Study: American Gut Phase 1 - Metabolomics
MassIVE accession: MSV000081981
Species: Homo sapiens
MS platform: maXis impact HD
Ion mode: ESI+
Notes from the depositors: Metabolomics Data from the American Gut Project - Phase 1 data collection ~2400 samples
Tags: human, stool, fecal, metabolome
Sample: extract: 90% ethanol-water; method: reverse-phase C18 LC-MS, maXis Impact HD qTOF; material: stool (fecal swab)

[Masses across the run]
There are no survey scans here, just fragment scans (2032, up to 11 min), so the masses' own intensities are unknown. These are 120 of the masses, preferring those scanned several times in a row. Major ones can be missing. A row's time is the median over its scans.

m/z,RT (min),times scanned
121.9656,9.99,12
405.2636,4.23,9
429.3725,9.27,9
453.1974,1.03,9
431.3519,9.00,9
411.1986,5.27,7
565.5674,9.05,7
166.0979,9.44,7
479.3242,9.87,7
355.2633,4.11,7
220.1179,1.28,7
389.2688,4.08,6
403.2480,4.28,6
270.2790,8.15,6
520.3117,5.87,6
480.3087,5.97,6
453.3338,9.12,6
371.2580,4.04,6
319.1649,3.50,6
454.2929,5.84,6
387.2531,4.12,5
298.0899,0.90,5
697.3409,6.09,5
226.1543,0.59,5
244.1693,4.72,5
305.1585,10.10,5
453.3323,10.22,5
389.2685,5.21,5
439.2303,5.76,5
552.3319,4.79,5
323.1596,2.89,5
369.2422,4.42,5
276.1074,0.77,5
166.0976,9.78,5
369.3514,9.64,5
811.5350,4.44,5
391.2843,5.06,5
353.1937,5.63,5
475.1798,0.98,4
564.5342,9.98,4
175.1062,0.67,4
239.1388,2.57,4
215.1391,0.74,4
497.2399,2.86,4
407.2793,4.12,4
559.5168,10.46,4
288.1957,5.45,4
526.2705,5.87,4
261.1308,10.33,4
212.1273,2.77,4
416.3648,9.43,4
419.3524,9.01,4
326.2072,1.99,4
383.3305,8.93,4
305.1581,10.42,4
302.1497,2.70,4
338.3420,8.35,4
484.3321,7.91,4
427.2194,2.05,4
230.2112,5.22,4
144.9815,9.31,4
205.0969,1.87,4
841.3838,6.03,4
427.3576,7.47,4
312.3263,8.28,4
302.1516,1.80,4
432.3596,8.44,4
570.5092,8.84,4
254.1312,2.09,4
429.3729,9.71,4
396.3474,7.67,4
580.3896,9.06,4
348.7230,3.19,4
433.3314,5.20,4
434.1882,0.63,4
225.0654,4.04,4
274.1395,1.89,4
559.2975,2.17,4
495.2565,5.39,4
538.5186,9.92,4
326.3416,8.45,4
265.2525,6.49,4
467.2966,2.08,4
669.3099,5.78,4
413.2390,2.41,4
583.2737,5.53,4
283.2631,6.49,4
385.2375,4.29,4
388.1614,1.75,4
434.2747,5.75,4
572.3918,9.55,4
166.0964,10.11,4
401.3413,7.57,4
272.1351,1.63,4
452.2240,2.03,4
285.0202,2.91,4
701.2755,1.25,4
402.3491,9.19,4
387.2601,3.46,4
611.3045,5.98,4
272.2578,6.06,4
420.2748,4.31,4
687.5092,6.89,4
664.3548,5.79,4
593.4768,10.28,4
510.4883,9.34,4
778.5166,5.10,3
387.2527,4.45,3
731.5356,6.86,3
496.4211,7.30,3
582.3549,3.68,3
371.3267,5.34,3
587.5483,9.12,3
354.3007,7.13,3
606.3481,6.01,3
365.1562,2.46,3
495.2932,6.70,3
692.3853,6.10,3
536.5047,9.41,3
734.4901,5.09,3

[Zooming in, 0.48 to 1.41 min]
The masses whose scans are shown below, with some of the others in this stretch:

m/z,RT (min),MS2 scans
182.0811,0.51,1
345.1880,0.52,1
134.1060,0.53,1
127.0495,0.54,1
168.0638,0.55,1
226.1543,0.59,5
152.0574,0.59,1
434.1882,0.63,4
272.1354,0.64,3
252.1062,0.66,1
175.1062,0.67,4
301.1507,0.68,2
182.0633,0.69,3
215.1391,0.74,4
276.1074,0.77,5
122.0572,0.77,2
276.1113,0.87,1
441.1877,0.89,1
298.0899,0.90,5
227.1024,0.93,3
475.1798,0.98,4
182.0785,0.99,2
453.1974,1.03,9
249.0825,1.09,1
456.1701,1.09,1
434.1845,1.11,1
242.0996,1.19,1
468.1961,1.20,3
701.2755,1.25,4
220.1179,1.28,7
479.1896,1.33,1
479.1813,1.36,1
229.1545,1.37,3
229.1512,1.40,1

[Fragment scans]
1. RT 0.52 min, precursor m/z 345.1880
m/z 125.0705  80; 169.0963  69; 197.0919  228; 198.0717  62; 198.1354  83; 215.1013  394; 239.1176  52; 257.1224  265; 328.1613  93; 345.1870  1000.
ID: Neutral losses: NH3 to 328.1613. Fragments with one fitting formula: 125.0705 C6H9N2O+. Formula: undetermined. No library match.

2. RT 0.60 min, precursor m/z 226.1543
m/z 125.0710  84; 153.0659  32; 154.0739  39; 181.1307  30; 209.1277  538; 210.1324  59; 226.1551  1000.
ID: C11H20N3O2+; most likely C11H19N3O2 as [M+H]+. No structure assigned. Likely class: Carboxylic acids and derivatives.
Structure candidates for C11H19N3O2 [M+H]+, most likely first:
  NCCCCC1NC(=O)C2CCCN2C1=O 0.40
  other 0.60
Annotated peaks:
  m/z 226.1551 precursor
  m/z 209.1277 C11H17N2O2+ loss of NH3
  m/z 153.0659 C7H9N2O2+ loss of C4H11N
  m/z 125.0710 C6H9N2O+

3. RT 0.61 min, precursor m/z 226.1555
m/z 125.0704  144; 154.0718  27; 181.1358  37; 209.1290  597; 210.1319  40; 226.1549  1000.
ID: Best ion formula, uncertain: C11H20N3O2+. This scan alone may not settle the call.

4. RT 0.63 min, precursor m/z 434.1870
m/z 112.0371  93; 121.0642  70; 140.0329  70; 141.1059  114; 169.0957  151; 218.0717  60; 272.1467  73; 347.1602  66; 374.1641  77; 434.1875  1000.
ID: Neutral losses: C2H4O2 to 374.1641. Fragments with one fitting formula: 121.0642 C8H9O+. Formula: undetermined. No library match.

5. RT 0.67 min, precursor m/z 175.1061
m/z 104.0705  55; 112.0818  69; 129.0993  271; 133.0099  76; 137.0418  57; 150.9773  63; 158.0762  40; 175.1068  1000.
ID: Neutral losses: CH2O2 to 129.0993. Fragments with one fitting formula: 104.0705 C4H10NO2+. Formula: undetermined. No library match.

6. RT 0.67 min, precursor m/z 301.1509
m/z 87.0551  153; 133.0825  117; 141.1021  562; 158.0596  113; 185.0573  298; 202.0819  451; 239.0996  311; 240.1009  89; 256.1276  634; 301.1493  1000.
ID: C12H21N4O5+; most likely C12H20N4O5 as [M+H]+. No structure assigned. This scan alone may not settle the call.
Annotated peaks:
  m/z 301.1493 precursor
  m/z 256.1276 C11H18N3O4+ loss of CH3NO
  m/z 202.0819 C7H12N3O4+ loss of C5H9NO
  m/z 185.0573 C10H7N3O+•
  m/z 158.0596 C10H8NO+
  m/z 141.1021 C7H13N2O+
  m/z 87.0551 C3H7N2O+

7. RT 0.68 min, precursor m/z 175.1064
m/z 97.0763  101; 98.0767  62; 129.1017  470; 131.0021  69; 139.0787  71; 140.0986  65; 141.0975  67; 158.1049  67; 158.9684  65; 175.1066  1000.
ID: Neutral losses: CH2O2 to 129.1017. Fragments with one fitting formula: 129.1017 C6H13N2O+, 97.0763 C5H9N2+. Formula: undetermined. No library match.

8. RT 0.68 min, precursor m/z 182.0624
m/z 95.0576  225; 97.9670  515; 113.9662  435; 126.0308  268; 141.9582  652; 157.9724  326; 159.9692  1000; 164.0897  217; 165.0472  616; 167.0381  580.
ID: Formula: undetermined. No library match.

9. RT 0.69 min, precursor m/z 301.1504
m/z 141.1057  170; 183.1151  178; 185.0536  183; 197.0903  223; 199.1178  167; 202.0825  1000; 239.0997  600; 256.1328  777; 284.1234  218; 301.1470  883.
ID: Neutral losses: NH3 to 284.1234. Formula: undetermined. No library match.

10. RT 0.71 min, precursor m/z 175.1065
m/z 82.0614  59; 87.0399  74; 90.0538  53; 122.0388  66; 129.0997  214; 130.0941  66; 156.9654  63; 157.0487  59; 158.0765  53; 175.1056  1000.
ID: Neutral losses: CH2O2 to 129.0997. Formula: undetermined. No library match.

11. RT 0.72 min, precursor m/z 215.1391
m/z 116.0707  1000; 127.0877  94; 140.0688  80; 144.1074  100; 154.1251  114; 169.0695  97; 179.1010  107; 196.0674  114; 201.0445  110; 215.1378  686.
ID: C10H19N2O3+; most likely C10H18N2O3 as [M+H]+. No structure assigned.
Structure candidates for C10H18N2O3 [M+H]+, most likely first:
  Valylproline, CC(C)C(N)C(=O)N1CCCC1C(=O)O 0.13
  other 0.87
Annotated peaks:
  m/z 215.1378 precursor
  m/z 116.0707 C5H10NO2+ loss of C5H9NO

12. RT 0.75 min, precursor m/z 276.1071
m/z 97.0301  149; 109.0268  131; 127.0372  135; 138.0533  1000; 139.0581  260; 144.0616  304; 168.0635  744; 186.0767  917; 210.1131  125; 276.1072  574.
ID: Best ion formula, uncertain: C11H18NO7+.

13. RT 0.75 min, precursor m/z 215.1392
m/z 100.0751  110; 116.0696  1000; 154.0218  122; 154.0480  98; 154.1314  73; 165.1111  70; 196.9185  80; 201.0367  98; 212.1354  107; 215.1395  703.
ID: C10H19N2O3+; most likely C10H18N2O3 as [M+H]+. No structure assigned. Likely class: Carboxylic acids and derivatives.
Structure candidates for C10H18N2O3 [M+H]+, most likely first:
  Valylproline, CC(C)C(N)C(=O)N1CCCC1C(=O)O 0.44
  other 0.56
Annotated peaks:
  m/z 215.1395 precursor
  m/z 116.0696 C5H10NO2+ loss of C5H9NO
  m/z 100.0751 C5H10NO+

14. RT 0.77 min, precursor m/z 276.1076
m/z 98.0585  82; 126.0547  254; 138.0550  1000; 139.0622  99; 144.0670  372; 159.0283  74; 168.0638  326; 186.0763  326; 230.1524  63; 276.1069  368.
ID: Composition C11H18NO7+; not identified further. This scan alone may not settle the call.
Annotated peaks:
  m/z 276.1069 precursor
  m/z 186.0763 C8H12NO4+ loss of C3H6O3
  m/z 159.0283 C6H7O5+
  m/z 138.0550 C7H8NO2+
  m/z 126.0547 C6H8NO2+

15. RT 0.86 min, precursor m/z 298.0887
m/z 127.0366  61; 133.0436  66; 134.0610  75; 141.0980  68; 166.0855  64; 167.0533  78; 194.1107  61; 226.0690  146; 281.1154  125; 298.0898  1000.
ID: Composition C11H17NNaO7+; not identified further. Another ion of the same compound would help confirm this.

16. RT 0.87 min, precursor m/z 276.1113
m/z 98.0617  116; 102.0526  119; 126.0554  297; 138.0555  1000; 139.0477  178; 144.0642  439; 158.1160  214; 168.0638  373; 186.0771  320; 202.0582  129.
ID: Formula: undetermined. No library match.

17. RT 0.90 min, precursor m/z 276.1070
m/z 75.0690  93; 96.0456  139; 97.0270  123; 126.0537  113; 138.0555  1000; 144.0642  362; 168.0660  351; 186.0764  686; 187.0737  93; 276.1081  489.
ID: Composition C11H18NO7+; not identified further. This scan alone may not settle the call.

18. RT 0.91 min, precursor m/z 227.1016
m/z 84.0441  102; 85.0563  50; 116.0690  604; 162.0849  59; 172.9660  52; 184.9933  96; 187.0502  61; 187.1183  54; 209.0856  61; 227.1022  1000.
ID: Best ion formula, uncertain: C10H15N2O4+. This scan alone may not settle the call.

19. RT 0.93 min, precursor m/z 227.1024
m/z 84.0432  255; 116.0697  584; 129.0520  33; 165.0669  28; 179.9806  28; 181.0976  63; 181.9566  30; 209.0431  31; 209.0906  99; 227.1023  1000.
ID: C10H15N2O4+; most likely C10H14N2O4 as [M+H]+. No structure assigned. Likely class: Carboxylic acids and derivatives. This scan alone may not settle the call.
Annotated peaks:
  m/z 227.1023 precursor
  m/z 209.0906 C10H13N2O3+ loss of H2O
  m/z 116.0697 C5H10NO2+
  m/z 84.0432 C4H6NO+

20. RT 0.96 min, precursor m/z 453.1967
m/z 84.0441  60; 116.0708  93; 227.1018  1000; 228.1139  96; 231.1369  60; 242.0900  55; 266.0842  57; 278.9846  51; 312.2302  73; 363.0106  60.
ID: Possibly a dimer of the ion at 227.1018. Fragments with one fitting formula: 116.0708 C5H10NO2+, 84.0441 C4H6NO+. Formula: undetermined. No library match.

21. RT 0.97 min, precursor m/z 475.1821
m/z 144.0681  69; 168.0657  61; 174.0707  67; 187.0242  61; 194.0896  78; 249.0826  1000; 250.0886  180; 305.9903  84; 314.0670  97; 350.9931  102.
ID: Comes out with scan 19, and together they fit one molecule, C10H14N2O4, as [M+H]+ there and [2M+Na]+ here. Without that clue: Fragments with one fitting formula: 168.0657 C8H10NO3+. Formula: undetermined. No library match.

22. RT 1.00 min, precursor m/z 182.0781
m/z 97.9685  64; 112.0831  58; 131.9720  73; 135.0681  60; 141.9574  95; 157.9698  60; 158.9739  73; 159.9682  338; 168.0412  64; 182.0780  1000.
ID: Likely inorganic or metal-containing ion. This scan alone may not settle the call.

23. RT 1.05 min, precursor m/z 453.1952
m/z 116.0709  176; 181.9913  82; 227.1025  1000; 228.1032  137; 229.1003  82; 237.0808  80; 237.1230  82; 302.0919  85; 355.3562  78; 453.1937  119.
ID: Possibly a dimer of the ion at 227.1025. Fragments with one fitting formula: 116.0709 C5H10NO2+. Formula: undetermined. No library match.

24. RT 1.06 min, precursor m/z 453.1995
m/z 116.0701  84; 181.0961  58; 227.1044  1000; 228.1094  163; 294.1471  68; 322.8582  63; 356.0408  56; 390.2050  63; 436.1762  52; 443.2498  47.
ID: Possibly a dimer of the ion at 227.1044. Fragments with one fitting formula: 116.0701 C5H10NO2+. Candidate ion formulas, none certain: C17H33N4O8S+ 0.10. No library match.

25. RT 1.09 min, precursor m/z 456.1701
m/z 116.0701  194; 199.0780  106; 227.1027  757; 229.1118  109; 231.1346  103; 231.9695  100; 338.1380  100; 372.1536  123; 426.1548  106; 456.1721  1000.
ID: Fragments with one fitting formula: 116.0701 C5H10NO2+. Formula: undetermined. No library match.

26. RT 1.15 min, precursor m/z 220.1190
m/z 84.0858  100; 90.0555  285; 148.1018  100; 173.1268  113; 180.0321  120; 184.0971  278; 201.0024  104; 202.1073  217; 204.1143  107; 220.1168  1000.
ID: Composition C9H18NO5+; not identified further. This scan alone may not settle the call.

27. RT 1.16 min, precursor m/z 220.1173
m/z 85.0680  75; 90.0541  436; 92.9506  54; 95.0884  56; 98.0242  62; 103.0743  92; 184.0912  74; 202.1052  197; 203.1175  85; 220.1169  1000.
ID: C9H18NO5+; most likely C9H17NO5 as [M+H]+. No structure assigned.

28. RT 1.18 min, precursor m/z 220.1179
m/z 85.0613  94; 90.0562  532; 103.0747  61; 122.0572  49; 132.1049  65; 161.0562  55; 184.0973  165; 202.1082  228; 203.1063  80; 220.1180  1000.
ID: Composition C9H18NO5+; not identified further. This scan alone may not settle the call.

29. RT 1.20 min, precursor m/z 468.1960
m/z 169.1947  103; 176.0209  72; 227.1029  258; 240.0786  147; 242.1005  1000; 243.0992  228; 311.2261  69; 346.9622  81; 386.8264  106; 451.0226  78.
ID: Fragments with one fitting formula: 169.1947 C12H25+. Formula: undetermined. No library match.

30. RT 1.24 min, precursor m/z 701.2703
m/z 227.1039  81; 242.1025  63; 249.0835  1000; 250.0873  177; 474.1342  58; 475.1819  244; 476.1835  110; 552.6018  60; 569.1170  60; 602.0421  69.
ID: Formula: undetermined. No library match.

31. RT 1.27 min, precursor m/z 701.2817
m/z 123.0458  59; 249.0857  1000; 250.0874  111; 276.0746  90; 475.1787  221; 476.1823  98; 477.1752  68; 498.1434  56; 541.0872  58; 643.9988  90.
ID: Formula: undetermined. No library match.

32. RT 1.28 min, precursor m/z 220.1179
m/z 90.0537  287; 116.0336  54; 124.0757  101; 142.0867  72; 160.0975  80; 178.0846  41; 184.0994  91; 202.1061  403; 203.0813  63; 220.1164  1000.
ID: [M+H]+ of C9H17NO5, probably pantothenic acid, CC(C)(CO)C(O)C(=O)NCCC(=O)O. Likely class: Organooxygen compounds. This scan alone may not settle the call.
Structure candidates for C9H17NO5 [M+H]+, most likely first:
  pantothenic acid, CC(C)(CO)C(O)C(=O)NCCC(=O)O 0.86
  other 0.14
Annotated peaks:
  m/z 220.1164 precursor
  m/z 202.1061 C9H16NO4+ loss of H2O
  m/z 142.0867 C7H12NO2+ loss of C2H6O3
  m/z 124.0757 C7H10NO+
  m/z 116.0336 C4H6NO3+ (*C(=O)NCCC(=O)O)
  m/z 90.0537 C3H8NO2+

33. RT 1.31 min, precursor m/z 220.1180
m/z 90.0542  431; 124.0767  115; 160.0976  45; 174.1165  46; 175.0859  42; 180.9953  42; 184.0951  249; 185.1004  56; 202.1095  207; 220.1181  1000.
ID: Composition C9H18NO5+; not identified further. This scan alone may not settle the call.

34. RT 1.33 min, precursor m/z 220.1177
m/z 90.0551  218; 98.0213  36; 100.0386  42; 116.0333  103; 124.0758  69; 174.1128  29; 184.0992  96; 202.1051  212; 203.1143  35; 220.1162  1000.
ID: [M+H]+ of C9H17NO5, probably pantothenic acid, CC(C)(CO)C(O)C(=O)NCCC(=O)O. Likely class: Organooxygen compounds. This scan alone may not settle the call.
Structure candidates for C9H17NO5 [M+H]+, most likely first:
  pantothenic acid, CC(C)(CO)C(O)C(=O)NCCC(=O)O 0.87
  other 0.13
Annotated peaks:
  m/z 220.1162 precursor
  m/z 174.1128 C8H16NO3+ loss of CH2O2
  m/z 124.0758 C7H10NO+
  m/z 116.0333 C4H6NO3+ (*C(=O)NCCC(=O)O)
  m/z 100.0386 C4H6NO2+
  m/z 90.0551 C3H8NO2+

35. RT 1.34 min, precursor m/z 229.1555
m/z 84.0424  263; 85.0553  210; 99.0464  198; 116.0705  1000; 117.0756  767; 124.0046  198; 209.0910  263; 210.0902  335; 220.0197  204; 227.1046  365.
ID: Composition C11H21N2O3+; not identified further. This scan alone may not settle the call. Some main peaks are unassigned, so the spectrum may be mixed.

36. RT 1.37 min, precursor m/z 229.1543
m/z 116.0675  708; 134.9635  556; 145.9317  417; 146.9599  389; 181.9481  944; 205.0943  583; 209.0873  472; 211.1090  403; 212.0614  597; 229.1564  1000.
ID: Composition C11H21N2O3+; not identified further. This scan alone may not settle the call. Some main peaks are unassigned, so the spectrum may be mixed.

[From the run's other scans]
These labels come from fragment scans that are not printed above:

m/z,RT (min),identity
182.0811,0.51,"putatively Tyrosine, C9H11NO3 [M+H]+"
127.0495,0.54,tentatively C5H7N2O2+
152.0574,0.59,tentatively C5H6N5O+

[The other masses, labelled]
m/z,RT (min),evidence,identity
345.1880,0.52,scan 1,unlabelled
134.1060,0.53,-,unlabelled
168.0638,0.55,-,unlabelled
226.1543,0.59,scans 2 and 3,probably C11H19N3O2 [M+H]+
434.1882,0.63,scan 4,unlabelled
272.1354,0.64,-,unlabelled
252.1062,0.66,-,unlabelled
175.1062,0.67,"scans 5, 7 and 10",unlabelled
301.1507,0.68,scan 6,probably C12H20N4O5 [M+H]+
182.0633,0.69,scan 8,unlabelled
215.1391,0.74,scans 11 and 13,probably C10H18N2O3 [M+H]+
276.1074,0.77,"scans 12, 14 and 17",tentatively C11H18NO7+
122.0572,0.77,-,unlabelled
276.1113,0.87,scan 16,unlabelled
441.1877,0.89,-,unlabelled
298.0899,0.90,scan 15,probably C11H17NNaO7+
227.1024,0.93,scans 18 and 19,probably C10H14N2O4 [M+H]+
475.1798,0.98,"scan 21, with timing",probably [2M+Na]+ of the molecule that gives 227.1024 (C10H14N2O4)
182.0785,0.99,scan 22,probably an inorganic or metal-containing ion
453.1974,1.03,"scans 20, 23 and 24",unlabelled
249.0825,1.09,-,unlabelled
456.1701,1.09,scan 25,unlabelled
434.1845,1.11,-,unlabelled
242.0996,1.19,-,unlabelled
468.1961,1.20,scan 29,unlabelled
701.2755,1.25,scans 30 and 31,unlabelled
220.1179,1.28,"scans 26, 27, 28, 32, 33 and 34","likely pantothenic acid, C9H17NO5 [M+H]+"
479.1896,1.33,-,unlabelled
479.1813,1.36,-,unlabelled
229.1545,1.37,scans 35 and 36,probably C11H21N2O3+ (the spectrum may be mixed)
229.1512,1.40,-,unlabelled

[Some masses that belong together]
- At 0.93 min, 2 masses probably come from one molecule, C10H14N2O4: 227.1024 [M+H]+ and 475.1798 [2M+Na]+.